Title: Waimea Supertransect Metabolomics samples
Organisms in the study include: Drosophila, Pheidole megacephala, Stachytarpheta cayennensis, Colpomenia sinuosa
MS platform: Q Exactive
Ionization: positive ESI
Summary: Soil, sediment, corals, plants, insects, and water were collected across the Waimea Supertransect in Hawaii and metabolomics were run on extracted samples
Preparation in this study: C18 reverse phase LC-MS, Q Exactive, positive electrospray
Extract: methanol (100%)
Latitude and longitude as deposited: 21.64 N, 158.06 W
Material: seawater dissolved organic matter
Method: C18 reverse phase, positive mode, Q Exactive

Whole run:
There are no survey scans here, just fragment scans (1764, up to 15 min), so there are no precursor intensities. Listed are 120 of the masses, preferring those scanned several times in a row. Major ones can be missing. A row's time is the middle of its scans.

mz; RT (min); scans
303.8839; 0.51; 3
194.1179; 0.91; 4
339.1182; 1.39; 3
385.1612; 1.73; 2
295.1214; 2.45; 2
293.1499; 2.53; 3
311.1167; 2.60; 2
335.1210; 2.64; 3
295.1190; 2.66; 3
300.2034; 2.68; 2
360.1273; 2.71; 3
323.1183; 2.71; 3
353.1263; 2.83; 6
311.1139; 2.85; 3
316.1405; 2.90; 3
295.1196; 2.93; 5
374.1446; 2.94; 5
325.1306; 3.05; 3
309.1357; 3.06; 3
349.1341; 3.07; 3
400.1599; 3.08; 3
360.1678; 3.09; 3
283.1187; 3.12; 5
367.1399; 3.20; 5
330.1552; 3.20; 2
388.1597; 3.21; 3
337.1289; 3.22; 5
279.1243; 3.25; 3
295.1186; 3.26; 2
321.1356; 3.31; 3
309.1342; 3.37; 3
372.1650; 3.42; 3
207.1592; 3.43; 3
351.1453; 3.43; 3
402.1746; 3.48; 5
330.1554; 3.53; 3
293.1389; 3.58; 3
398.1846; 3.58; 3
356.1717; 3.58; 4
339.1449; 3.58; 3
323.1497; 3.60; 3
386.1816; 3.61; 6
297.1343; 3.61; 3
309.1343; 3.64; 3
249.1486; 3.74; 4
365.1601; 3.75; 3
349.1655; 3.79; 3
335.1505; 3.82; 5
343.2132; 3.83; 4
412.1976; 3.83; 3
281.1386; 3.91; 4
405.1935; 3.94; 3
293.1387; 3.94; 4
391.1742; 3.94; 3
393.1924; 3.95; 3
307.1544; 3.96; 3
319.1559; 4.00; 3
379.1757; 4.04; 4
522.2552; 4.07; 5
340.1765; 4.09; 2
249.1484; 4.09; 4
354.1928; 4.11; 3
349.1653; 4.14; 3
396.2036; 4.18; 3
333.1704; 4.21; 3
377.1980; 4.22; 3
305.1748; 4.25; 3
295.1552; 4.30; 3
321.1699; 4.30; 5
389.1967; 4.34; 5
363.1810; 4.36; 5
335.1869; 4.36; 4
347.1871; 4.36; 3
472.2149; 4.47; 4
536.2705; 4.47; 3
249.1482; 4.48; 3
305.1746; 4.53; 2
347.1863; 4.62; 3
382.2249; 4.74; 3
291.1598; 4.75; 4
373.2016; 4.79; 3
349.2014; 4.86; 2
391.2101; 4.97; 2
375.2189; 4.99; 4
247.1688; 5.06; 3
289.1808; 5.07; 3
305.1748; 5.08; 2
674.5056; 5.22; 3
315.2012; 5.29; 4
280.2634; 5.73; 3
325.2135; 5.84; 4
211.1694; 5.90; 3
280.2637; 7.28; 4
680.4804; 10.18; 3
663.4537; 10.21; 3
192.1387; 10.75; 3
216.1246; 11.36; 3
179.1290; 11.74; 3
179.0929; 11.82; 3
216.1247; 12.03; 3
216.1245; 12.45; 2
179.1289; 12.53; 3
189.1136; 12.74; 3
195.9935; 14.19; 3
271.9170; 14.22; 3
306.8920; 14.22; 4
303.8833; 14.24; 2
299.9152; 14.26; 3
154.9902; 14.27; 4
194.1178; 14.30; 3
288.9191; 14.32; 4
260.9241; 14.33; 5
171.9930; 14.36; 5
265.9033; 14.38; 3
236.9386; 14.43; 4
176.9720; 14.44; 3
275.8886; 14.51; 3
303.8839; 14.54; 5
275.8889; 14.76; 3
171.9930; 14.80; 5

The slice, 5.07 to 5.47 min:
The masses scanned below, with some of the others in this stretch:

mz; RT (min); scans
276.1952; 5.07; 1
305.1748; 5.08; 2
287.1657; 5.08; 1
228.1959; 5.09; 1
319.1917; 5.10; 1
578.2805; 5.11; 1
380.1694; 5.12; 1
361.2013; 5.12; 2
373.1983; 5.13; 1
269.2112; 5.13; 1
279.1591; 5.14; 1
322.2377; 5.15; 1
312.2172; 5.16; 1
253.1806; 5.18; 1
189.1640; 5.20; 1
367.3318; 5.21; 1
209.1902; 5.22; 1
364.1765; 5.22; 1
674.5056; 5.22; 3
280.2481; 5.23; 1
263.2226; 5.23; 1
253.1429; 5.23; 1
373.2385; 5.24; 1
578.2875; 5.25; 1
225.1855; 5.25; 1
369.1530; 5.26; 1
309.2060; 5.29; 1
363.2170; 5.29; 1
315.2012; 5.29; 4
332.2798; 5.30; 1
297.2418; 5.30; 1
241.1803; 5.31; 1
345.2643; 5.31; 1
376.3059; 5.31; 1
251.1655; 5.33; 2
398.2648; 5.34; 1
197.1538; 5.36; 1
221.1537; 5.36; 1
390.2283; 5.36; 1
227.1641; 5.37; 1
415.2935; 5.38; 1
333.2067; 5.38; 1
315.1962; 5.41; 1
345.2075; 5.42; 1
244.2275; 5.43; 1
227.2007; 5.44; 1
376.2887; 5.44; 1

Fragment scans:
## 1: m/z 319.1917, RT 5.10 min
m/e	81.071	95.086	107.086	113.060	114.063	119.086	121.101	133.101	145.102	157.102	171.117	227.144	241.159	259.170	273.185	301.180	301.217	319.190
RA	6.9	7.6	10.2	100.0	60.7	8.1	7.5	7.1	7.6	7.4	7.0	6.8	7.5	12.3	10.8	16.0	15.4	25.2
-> The ion is C19H27O4+. Confidence 0.99.
Annotated peaks:
319.190 precursor
301.180 C19H25O3+ (loss of H2O)
273.185 C18H25O2+ (loss of CH2O2)
259.170 C17H23O2+ (loss of C2H4O2)
241.159 C17H21O+ (loss of C2H6O3)
227.144 C16H19O+ (loss of C3H8O3)
171.117 C13H15+
157.102 C12H13+
145.102 C11H13+
133.101 C10H13+
121.101 C9H13+
119.086 C9H11+
113.060 C6H9O2+
107.086 C8H11+
95.086 C7H11+
81.071 C6H9+

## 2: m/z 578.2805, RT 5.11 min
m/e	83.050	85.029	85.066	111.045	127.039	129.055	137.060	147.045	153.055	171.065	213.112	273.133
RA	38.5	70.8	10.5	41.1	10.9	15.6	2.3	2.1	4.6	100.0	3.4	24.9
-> Likely formula C26H40O13 ([M+NH4]+, ion C26H44NO13+). Confidence 0.87.
Annotated peaks:
273.133 C13H21O6+
171.065 C8H11O4+
153.055 C8H9O3+
129.055 C6H9O3+
127.039 C6H7O3+
111.045 C6H7O2+
85.066 C5H9O+
85.029 C4H5O2+
83.050 C5H7O+

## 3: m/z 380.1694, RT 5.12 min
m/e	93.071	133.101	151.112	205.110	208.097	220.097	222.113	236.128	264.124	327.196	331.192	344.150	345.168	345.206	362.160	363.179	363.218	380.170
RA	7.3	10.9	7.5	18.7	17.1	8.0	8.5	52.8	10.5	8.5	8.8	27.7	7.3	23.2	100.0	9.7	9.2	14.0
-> Neutral losses: H2O to 362.160, 2 H2O to 344.150. Formula candidates: C19H26NO7+ 0.71; C17H27NNaO7+ 0.25. The first would be C19H25NO7 as [M+H]+. Assuming C19H26NO7+: fragments: 362.160 C19H24NO6+, 344.150 C19H22NO5+, 264.124 C14H18NO4+, 236.128 C13H18NO3+, 222.113 C12H16NO3+, 220.097 C12H14NO3+, 208.097 C11H14NO3+, 151.112 C10H15O+, 133.101 C10H13+, 93.071 C7H9+.

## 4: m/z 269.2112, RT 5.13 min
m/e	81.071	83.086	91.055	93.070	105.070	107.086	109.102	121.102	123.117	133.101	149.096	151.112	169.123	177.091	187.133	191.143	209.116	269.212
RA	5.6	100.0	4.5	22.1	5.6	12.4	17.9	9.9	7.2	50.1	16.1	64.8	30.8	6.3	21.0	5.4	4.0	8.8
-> The ion is C16H29O3+. Confidence 0.99.
Annotated peaks:
269.212 precursor
191.143 C13H19O+
187.133 C10H19O3+ (loss of C6H10)
169.123 C10H17O2+
151.112 C10H15O+
133.101 C10H13+
123.117 C9H15+
121.102 C9H13+
109.102 C8H13+
107.086 C8H11+
105.070 C8H9+
93.070 C7H9+
91.055 C7H7+
83.086 C6H11+
81.071 C6H9+

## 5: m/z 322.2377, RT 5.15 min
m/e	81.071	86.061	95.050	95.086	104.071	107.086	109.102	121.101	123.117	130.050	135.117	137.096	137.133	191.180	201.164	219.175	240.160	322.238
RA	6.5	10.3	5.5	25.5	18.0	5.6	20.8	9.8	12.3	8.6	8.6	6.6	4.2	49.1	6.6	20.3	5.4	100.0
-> The ion is C19H32NO3+. Confidence 1.00.
Annotated peaks:
322.238 precursor
240.160 C13H22NO3+ (loss of C6H10)
219.175 C15H23O+
201.164 C15H21+
191.180 C14H23+
137.133 C10H17+
137.096 C9H13O+
135.117 C10H15+
130.050 C5H8NO3+
123.117 C9H15+
121.101 C9H13+
109.102 C8H13+
107.086 C8H11+
104.071 C4H10NO2+
95.086 C7H11+
95.050 C6H7O+
86.061 C4H8NO+
81.071 C6H9+

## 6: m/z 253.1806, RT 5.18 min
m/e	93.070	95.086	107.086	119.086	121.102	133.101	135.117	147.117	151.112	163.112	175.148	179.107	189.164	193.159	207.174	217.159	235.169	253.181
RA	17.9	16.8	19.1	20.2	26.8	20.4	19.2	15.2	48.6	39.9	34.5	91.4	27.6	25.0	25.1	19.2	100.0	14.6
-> Likely formula C15H24O3 ([M+H]+, ion C15H25O3+). Confidence 0.90.
Annotated peaks:
253.181 precursor
235.169 C15H23O2+ (loss of H2O)
217.159 C15H21O+ (loss of 2 H2O)
207.174 C14H23O+ (loss of CH2O2)
193.159 C13H21O+ (loss of C2H4O2)
189.164 C14H21+ (loss of CH2O2 + H2O)
179.107 C11H15O2+ (loss of C4H10O)
175.148 C13H19+ (loss of C2H6O3)
163.112 C11H15O+ (loss of C4H10O2)
151.112 C10H15O+
147.117 C11H15+
135.117 C10H15+
133.101 C10H13+
121.102 C9H13+
119.086 C9H11+
107.086 C8H11+
95.086 C7H11+
93.070 C7H9+

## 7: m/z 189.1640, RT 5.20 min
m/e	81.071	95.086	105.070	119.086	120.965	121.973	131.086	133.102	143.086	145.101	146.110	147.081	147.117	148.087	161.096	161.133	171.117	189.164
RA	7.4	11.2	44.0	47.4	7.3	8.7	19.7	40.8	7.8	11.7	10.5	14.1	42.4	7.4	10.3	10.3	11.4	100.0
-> The ion is C14H21+. Confidence 1.00.
Annotated peaks:
189.164 precursor
161.133 C12H17+ (loss of C2H4)
147.117 C11H15+ (loss of C3H6)
146.110 C11H14+•
145.101 C11H13+ (loss of C3H8)
133.102 C10H13+ (loss of C4H8)
131.086 C10H11+ (loss of C4H10)
119.086 C9H11+ (loss of C5H10)
105.070 C8H9+ (loss of C6H12)
95.086 C7H11+ (loss of C7H10)
81.071 C6H9+

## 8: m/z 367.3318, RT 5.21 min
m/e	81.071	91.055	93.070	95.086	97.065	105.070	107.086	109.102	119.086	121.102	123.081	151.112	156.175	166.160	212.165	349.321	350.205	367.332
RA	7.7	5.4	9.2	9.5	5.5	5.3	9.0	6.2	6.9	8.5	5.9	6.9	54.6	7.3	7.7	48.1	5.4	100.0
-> The ion is C22H43N2O2+. Confidence 0.99.
Annotated peaks:
367.332 precursor
349.321 C22H41N2O+ (loss of H2O)
212.165 C12H22NO2+
166.160 C11H20N+
156.175 C10H22N+
151.112 C10H15O+
123.081 C8H11O+
121.102 C9H13+
119.086 C9H11+
109.102 C8H13+
107.086 C8H11+
105.070 C8H9+
97.065 C6H9O+
95.086 C7H11+
93.070 C7H9+
91.055 C7H7+
81.071 C6H9+

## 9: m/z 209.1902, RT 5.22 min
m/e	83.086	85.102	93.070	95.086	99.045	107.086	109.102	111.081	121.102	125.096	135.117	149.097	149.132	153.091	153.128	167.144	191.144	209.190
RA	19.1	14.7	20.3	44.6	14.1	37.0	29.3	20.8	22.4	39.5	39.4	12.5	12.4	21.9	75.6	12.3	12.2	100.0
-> The ion is C14H25O+. Confidence 1.00.
Annotated peaks:
209.190 precursor
167.144 C11H19O+ (loss of C3H6)
153.128 C10H17O+ (loss of C4H8)
149.132 C11H17+ (loss of C3H8O)
135.117 C10H15+ (loss of C4H10O)
125.096 C8H13O+ (loss of C6H12)
121.102 C9H13+ (loss of C5H12O)
111.081 C7H11O+ (loss of C7H14)
109.102 C8H13+
107.086 C8H11+
95.086 C7H11+
93.070 C7H9+
85.102 C6H13+
83.086 C6H11+

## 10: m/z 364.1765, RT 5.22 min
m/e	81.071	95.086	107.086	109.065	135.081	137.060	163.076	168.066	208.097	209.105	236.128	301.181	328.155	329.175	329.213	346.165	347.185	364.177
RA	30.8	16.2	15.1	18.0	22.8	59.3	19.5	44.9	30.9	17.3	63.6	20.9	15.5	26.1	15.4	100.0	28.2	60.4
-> Ion formula probably C19H26NO6+. Confidence 0.65.
Annotated peaks:
364.177 precursor
346.165 C19H24NO5+ (loss of H2O)
328.155 C19H22NO4+ (loss of 2 H2O)
236.128 C13H18NO3+
209.105 C11H15NO3+•
208.097 C11H14NO3+
168.066 C8H10NO3+
163.076 C10H11O2+
137.060 C8H9O2+
135.081 C9H11O+
109.065 C7H9O+
107.086 C8H11+
95.086 C7H11+
81.071 C6H9+

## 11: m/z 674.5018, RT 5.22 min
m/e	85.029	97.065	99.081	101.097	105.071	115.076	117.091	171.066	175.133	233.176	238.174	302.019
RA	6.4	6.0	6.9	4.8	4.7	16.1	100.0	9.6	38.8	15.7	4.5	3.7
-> [M+NH4]+ of C33H68O12, probably PPG (11), CC(O)COC(C)COC(C)COC(C)COC(C)COC(C)COC(C)COC(C)COC(C)COC(C)COC(C)CO. Confidence 0.70.
Chance of each structure for C33H68O12 [M+NH4]+:
PPG (11), CC(O)COC(C)COC(C)COC(C)COC(C)COC(C)COC(C)COC(C)COC(C)COC(C)COC(C)CO, p=0.70
other, p=0.30
Annotated peaks:
233.176 C12H25O4+
175.133 C9H19O3+
171.066 C8H11O4+
117.091 C6H13O2+
115.076 C6H11O2+
105.071 C8H9+
101.097 C6H13O+
99.081 C6H11O+
97.065 C6H9O+
85.029 C4H5O2+

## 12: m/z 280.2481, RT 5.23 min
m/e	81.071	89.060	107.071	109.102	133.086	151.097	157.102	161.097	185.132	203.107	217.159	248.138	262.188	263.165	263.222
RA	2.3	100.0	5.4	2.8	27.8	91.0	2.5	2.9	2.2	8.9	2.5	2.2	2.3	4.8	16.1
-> Likely formula C14H30O4 ([M+NH4]+, ion C14H34NO4+). Confidence 0.98. Likely class: Organooxygen compounds.
Chance of each structure for C14H30O4 [M+NH4]+:
2-[2-(2-octoxyethoxy)ethoxy]ethanol, CCCCCCCCOCCOCCOCCO, p=0.43
other, p=0.57
Annotated peaks:
263.222 C14H31O4+ (loss of NH3)
151.097 C6H15O4+
107.071 C4H11O3+

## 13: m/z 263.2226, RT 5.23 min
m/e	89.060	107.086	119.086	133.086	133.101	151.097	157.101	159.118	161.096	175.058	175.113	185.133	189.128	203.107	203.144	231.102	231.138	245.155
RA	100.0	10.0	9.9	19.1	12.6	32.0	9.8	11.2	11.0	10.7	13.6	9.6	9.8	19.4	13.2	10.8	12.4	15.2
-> Elutes with scan 12, and the two masses fit one molecule, C14H30O4, as [M+NH4]+ there and [M+H]+ here. Tentatively 2-[2-(2-octoxyethoxy)ethoxy]ethanol, CCCCCCCCOCCOCCOCCO or a related isomer (C14H30O4, [M+H]+). Confidence 0.50.
Chance of each structure for C14H30O4 [M+H]+:
2-[2-(2-octoxyethoxy)ethoxy]ethanol, CCCCCCCCOCCOCCOCCO, p=0.20
other, p=0.80
Annotated peaks:
151.097 C6H15O4+
133.101 C10H13+
119.086 C9H11+
107.086 C8H11+

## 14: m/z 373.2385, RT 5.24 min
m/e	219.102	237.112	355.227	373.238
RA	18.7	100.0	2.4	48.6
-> The ion is C23H33O4+. Confidence 1.00.
Annotated peaks:
373.238 precursor
237.112 C13H17O4+
219.102 C13H15O3+

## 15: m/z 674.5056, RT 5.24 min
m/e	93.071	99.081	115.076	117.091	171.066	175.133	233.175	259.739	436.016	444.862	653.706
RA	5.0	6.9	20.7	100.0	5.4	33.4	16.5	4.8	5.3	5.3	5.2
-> Tentatively PPG (11), CC(O)COC(C)COC(C)COC(C)COC(C)COC(C)COC(C)COC(C)COC(C)COC(C)COC(C)CO (C33H68O12, [M+NH4]+). Confidence 0.70.
Chance of each structure for C33H68O12 [M+NH4]+:
PPG (11), CC(O)COC(C)COC(C)COC(C)COC(C)COC(C)COC(C)COC(C)COC(C)COC(C)COC(C)CO, p=0.70
other, p=0.30
Annotated peaks:
233.175 C12H25O4+
175.133 C9H19O3+
171.066 C8H11O4+
117.091 C6H13O2+
115.076 C6H11O2+
99.081 C6H11O+
93.071 C7H9+

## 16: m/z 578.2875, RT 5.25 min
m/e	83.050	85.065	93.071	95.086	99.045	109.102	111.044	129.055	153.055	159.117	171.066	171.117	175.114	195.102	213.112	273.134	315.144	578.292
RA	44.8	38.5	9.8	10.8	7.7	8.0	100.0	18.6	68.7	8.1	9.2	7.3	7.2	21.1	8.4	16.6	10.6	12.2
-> Small ions: 171.117 C13H15+, 159.117 C12H15+, 109.102 C8H13+, 99.045 C5H7O2+, 95.086 C7H11+, 93.071 C7H9+, 85.065 C5H9O+, 83.050 C5H7O+. Formula candidates: C30H45NO8P+ 0.16.

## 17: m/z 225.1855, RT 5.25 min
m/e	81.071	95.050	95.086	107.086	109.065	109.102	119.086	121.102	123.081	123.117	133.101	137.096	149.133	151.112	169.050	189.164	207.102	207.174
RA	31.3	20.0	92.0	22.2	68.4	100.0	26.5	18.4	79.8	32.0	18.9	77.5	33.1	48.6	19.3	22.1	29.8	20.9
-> The ion is C14H25O2+. Confidence 1.00.
Annotated peaks:
207.174 C14H23O+ (loss of H2O)
189.164 C14H21+ (loss of 2 H2O)
151.112 C10H15O+ (loss of C4H10O)
149.133 C11H17+ (loss of C3H8O2)
137.096 C9H13O+ (loss of C5H12O)
123.117 C9H15+
123.081 C8H11O+
121.102 C9H13+
119.086 C9H11+
109.102 C8H13+
109.065 C7H9O+
107.086 C8H11+
95.086 C7H11+
95.050 C6H7O+
81.071 C6H9+

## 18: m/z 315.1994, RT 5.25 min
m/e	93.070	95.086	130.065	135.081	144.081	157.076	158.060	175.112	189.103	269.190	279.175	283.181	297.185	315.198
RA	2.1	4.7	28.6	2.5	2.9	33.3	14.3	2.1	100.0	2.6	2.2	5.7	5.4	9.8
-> Unassigned.

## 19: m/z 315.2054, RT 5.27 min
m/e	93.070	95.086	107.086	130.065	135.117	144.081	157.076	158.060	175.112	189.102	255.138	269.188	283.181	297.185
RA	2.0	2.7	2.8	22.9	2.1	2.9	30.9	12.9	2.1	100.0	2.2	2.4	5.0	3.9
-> Small ions: 157.076 C10H9N2+, 130.065 C9H8N+. Possible markers: 130.065 (indole methylene). Formula candidates: C19H27N2O2+ 0.17.

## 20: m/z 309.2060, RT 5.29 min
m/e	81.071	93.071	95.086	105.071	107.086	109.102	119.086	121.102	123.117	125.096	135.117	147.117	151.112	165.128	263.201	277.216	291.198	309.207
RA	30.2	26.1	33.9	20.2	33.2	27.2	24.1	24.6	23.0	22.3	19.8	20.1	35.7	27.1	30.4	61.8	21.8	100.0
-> The ion is C18H29O4+. Confidence 1.00.
Annotated peaks:
309.207 precursor
291.198 C18H27O3+ (loss of H2O)
263.201 C17H27O2+ (loss of CH2O2)
165.128 C11H17O+
151.112 C10H15O+
147.117 C11H15+
135.117 C10H15+
125.096 C8H13O+
123.117 C9H15+
121.102 C9H13+
119.086 C9H11+
109.102 C8H13+
107.086 C8H11+
105.071 C8H9+
95.086 C7H11+
93.071 C7H9+
81.071 C6H9+

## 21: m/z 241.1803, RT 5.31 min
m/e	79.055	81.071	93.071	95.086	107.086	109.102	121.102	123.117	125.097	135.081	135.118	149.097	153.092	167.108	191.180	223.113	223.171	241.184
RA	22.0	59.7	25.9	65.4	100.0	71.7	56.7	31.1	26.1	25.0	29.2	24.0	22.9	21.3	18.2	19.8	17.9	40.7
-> The ion is C14H25O3+. This ion alone may not settle the call. Confidence 0.98.
Annotated peaks:
223.171 C14H23O2+ (loss of H2O)
167.108 C10H15O2+ (loss of C4H10O)
153.092 C9H13O2+ (loss of C5H12O)
135.118 C10H15+
125.097 C8H13O+
123.117 C9H15+
121.102 C9H13+
109.102 C8H13+
107.086 C8H11+
95.086 C7H11+
93.071 C7H9+
81.071 C6H9+
79.055 C6H7+

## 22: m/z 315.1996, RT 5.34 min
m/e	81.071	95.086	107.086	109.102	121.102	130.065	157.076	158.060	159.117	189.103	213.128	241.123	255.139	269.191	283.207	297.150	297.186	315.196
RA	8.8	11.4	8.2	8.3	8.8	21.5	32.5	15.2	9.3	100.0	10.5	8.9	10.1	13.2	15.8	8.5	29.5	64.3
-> Small ions: 121.102 C9H13+, 109.102 C8H13+, 107.086 C8H11+, 95.086 C7H11+, 81.071 C6H9+.

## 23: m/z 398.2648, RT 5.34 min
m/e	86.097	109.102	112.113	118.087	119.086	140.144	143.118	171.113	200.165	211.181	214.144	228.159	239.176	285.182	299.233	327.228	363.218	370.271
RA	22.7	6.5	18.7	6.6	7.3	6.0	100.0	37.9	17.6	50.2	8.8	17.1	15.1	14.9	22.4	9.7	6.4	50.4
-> Likely formula C20H35N3O5 ([M+H]+, ion C20H36N3O5+). Confidence 0.99. Likely class: Peptidomimetics.
Annotated peaks:
370.271 C19H36N3O4+ (loss of CO)
327.228 C17H31N2O4+ (loss of C3H5NO)
299.233 C16H31N2O3+ (loss of C4H5NO2)
285.182 C14H25N2O4+
239.176 C13H23N2O2+
214.144 C11H20NO3+
211.181 C12H23N2O+
200.165 C11H22NO2+
171.113 C8H15N2O2+
143.118 C7H15N2O+
140.144 C9H18N+
119.086 C9H11+
118.087 C5H12NO2+
112.113 C7H14N+
109.102 C8H13+
86.097 C5H12N+

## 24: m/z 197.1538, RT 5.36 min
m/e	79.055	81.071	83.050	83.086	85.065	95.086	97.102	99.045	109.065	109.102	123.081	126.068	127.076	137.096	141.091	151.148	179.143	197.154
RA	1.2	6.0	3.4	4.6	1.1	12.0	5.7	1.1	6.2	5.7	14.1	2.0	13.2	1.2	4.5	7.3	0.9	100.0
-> The ion is C12H21O2+. Confidence 1.00.
Annotated peaks:
197.154 precursor
179.143 C12H19O+ (loss of H2O)
151.148 C11H19+ (loss of CH2O2)
141.091 C8H13O2+ (loss of C4H8)
137.096 C9H13O+ (loss of C3H8O)
127.076 C7H11O2+ (loss of C5H10)
123.081 C8H11O+ (loss of C4H10O)
109.102 C8H13+ (loss of C4H8O2)
109.065 C7H9O+ (loss of C5H12O)
99.045 C5H7O2+ (loss of C7H14)
97.102 C7H13+
95.086 C7H11+
85.065 C5H9O+
83.086 C6H11+
83.050 C5H7O+
81.071 C6H9+
79.055 C6H7+

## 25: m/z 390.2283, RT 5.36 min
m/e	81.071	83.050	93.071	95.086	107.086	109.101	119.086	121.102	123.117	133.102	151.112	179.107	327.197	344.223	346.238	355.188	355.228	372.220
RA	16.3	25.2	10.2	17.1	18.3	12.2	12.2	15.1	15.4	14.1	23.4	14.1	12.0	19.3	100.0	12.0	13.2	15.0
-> Ion formula probably C22H32NO5+. This ion alone may not settle the call. Confidence 0.60.
Annotated peaks:
372.220 C22H30NO4+ (loss of H2O)
346.238 C21H32NO3+ (loss of CO2)
344.223 C21H30NO3+ (loss of CH2O2)
327.197 C21H27O3+ (loss of CH5NO2)
179.107 C11H15O2+
151.112 C10H15O+
133.102 C10H13+
123.117 C9H15+
121.102 C9H13+
119.086 C9H11+
109.101 C8H13+
107.086 C8H11+
95.086 C7H11+
93.071 C7H9+
83.050 C5H7O+
81.071 C6H9+

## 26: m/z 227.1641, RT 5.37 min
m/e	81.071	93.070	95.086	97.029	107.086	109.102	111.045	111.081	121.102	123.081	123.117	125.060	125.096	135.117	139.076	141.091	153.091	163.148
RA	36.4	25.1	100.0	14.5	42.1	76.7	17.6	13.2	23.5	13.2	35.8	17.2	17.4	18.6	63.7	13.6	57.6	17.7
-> Likely formula C13H22O3 ([M+H]+, ion C13H23O3+). Confidence 0.93.
Annotated peaks:
163.148 C12H19+ (loss of CH2O2 + H2O)
153.091 C9H13O2+ (loss of C4H10O)
141.091 C8H13O2+ (loss of C5H10O)
139.076 C8H11O2+ (loss of C5H12O)
135.117 C10H15+ (loss of C3H8O3)
125.096 C8H13O+
125.060 C7H9O2+
123.117 C9H15+
123.081 C8H11O+
121.102 C9H13+
111.081 C7H11O+
111.045 C6H7O2+
109.102 C8H13+
107.086 C8H11+
97.029 C5H5O2+
95.086 C7H11+
93.070 C7H9+
81.071 C6H9+

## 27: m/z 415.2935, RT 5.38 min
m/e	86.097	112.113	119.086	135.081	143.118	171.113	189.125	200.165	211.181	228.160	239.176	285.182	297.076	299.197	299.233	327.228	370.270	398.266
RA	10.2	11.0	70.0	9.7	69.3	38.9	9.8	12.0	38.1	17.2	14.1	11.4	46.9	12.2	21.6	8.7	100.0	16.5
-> Elutes with scan 23, and the two masses fit one molecule, C20H35N3O5, as [M+H]+ there and [M+NH4]+ here. From this scan alone: Formula candidates: C20H39N4O5+ 0.62. The first would be C20H38N4O5 as [M+H]+. Assuming C20H39N4O5+: assigned ions: 398.266 C20H36N3O5+, 370.270 C19H36N3O4+, 327.228 C17H31N2O4+, 299.233 C16H31N2O3+, 299.197 C15H27N2O4+, 285.182 C14H25N2O4+, 239.176 C13H23N2O2+, 228.160 C12H22NO3+, 211.181 C12H23N2O+, 200.165 C11H22NO2+, 189.125 C8H17N2O3+, 171.113 C8H15N2O2+, 143.118 C7H15N2O+, 135.081 C9H11O+, 119.086 C9H11+, 112.113 C7H14N+, 86.097 C5H12N+.

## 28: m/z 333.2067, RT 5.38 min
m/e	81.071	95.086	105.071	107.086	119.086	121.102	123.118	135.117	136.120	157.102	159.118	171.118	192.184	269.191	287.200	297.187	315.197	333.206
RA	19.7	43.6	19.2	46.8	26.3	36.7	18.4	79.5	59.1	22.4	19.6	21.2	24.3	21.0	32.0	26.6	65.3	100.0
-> Likely formula C20H28O4 ([M+H]+, ion C20H29O4+). Confidence 0.76.
Annotated peaks:
333.206 precursor
315.197 C20H27O3+ (loss of H2O)
297.187 C20H25O2+ (loss of 2 H2O)
269.191 C19H25O+ (loss of CH2O2 + H2O)
171.118 C13H15+
159.118 C12H15+
157.102 C12H13+
135.117 C10H15+
123.118 C9H15+
121.102 C9H13+
119.086 C9H11+
107.086 C8H11+
105.071 C8H9+
95.086 C7H11+
81.071 C6H9+

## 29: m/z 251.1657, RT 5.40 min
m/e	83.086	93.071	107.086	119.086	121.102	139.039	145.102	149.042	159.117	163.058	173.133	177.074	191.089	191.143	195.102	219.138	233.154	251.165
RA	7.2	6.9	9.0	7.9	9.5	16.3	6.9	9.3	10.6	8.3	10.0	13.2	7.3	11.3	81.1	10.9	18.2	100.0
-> Likely formula C15H22O3 ([M+H]+, ion C15H23O3+). A better scan would help confirm this. Confidence 0.80.
Annotated peaks:
251.165 precursor
233.154 C15H21O2+ (loss of H2O)
219.138 C14H19O2+ (loss of CH4O)
195.102 C11H15O3+ (loss of C4H8)
191.143 C13H19O+ (loss of C2H4O2)
173.133 C13H17+ (loss of C2H6O3)
159.117 C12H15+ (loss of C3H8O3)
145.102 C11H13+
139.039 C7H7O3+
121.102 C9H13+
119.086 C9H11+
107.086 C8H11+
93.071 C7H9+
83.086 C6H11+

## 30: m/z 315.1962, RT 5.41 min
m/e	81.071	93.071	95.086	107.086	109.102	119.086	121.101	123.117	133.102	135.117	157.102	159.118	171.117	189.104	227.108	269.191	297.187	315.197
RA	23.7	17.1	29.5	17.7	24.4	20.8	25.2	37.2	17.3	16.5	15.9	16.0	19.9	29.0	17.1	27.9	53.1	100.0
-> Appears at about the same time as scan 28, and together they fit one molecule, C20H28O4, as [M+H]+ there and [M+H-H2O]+ here. So this ion is probably C20H27O3+.
Annotated peaks:
315.197 precursor
297.187 C20H25O2+ (loss of H2O)
269.191 C19H25O+ (loss of CH2O2)
227.108 C15H15O2+ (loss of C5H12O)
171.117 C13H15+
159.118 C12H15+
157.102 C12H13+
135.117 C10H15+
133.102 C10H13+
123.117 C9H15+
121.101 C9H13+
119.086 C9H11+
109.102 C8H13+
107.086 C8H11+
95.086 C7H11+
93.071 C7H9+
81.071 C6H9+

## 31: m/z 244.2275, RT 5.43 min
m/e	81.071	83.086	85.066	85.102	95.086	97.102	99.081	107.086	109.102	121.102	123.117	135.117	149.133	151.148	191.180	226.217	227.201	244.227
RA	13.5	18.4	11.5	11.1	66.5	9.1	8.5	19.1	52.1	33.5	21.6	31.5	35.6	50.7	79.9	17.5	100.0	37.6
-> The ion is C14H30NO2+. Confidence 1.00.
Annotated peaks:
244.227 precursor
227.201 C14H27O2+ (loss of NH3)
226.217 C14H28NO+ (loss of H2O)
191.180 C14H23+ (loss of 2 H2O + NH3)
151.148 C11H19+
149.133 C11H17+
123.117 C9H15+
121.102 C9H13+
109.102 C8H13+
107.086 C8H11+
99.081 C6H11O+
97.102 C7H13+
95.086 C7H11+
85.102 C6H13+
85.066 C5H9O+
83.086 C6H11+
81.071 C6H9+

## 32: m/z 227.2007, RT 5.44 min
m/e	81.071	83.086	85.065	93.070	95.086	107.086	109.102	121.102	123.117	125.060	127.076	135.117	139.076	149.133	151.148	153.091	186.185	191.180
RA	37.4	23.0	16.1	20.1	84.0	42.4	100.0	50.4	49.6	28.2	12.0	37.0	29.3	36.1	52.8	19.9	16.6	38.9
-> Likely formula C14H26O2 ([M+H]+, ion C14H27O2+). Confidence 0.96.
Annotated peaks:
191.180 C14H23+ (loss of 2 H2O)
151.148 C11H19+ (loss of C3H8O2)
149.133 C11H17+
127.076 C7H11O2+
123.117 C9H15+
121.102 C9H13+
109.102 C8H13+
107.086 C8H11+
95.086 C7H11+
93.070 C7H9+
85.065 C5H9O+
83.086 C6H11+
81.071 C6H9+

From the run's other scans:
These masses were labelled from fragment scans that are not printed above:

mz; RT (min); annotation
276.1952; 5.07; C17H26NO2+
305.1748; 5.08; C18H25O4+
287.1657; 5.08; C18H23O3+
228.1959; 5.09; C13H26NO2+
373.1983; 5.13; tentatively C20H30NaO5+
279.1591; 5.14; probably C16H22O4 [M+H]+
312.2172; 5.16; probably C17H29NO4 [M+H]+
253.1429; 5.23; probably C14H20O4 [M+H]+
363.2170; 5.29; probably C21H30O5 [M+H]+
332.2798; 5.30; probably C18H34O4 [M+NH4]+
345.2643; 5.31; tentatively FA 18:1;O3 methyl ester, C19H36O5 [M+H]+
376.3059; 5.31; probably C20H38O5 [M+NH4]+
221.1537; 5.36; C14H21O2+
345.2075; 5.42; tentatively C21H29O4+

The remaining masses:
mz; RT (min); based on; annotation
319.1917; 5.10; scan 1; C19H27O4+
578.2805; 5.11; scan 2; probably C26H40O13 [M+NH4]+
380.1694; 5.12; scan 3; not assigned
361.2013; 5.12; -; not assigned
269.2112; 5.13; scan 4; C16H29O3+
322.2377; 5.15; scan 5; C19H32NO3+
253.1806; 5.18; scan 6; probably C15H24O3 [M+H]+
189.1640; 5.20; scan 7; C14H21+
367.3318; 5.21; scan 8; C22H43N2O2+
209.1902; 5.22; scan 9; C14H25O+
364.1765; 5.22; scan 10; tentatively C19H26NO6+
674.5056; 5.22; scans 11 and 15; likely PPG (11), C33H68O12 [M+NH4]+, usually a lab contaminant
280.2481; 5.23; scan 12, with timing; probably [M+NH4]+ of the molecule that gives 263.2226 (tentatively 2-[2-(2-octoxyethoxy)ethoxy]ethanol or an isomer), usually a lab contaminant
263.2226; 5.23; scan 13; tentatively 2-[2-(2-octoxyethoxy)ethoxy]ethanol or an isomer, C14H30O4 [M+H]+, usually a lab contaminant
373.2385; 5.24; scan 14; C23H33O4+
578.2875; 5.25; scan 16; not assigned
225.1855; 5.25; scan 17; C14H25O2+
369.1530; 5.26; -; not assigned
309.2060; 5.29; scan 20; C18H29O4+
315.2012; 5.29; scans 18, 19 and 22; not assigned
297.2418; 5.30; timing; probably [M+H-H2O]+ of the molecule that gives 332.2798 (C18H34O4)
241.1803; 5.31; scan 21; probably C14H25O3+
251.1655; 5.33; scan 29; probably C15H22O3 [M+H]+
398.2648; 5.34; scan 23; probably C20H35N3O5 [M+H]+
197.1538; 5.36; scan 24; C12H21O2+
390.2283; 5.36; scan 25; tentatively C22H32NO5+
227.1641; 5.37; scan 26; probably C13H22O3 [M+H]+
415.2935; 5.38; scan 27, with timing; probably [M+NH4]+ of the molecule that gives 398.2648 (C20H35N3O5)
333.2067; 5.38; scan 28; probably C20H28O4 [M+H]+
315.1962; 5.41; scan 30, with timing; probably [M+H-H2O]+ of the molecule that gives 333.2067 (C20H28O4)
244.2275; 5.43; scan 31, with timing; probably [M+NH4]+ of the molecule that gives 227.2007 (C14H26O2)
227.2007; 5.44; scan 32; probably C14H26O2 [M+H]+
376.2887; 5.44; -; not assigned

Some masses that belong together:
- At 5.23 min, 2 masses probably come from one molecule, tentatively 2-[2-(2-octoxyethoxy)ethoxy]ethanol or an isomer (C14H30O4), usually a lab contaminant: 263.2226 [M+H]+ and 280.2481 [M+NH4]+.
- At 5.30 min, 2 masses probably come from one molecule, C18H34O4: 332.2798 [M+NH4]+ and 297.2418 [M+H-H2O]+.
- At 5.34 min, 2 masses probably come from one molecule, C20H35N3O5: 398.2648 [M+H]+ and 415.2935 [M+NH4]+.
- At 5.38 min, 2 masses probably come from one molecule, C20H28O4: 333.2067 [M+H]+ and 315.1962 [M+H-H2O]+.
- At 5.44 min, 2 masses probably come from one molecule, C14H26O2: 227.2007 [M+H]+ and 244.2275 [M+NH4]+.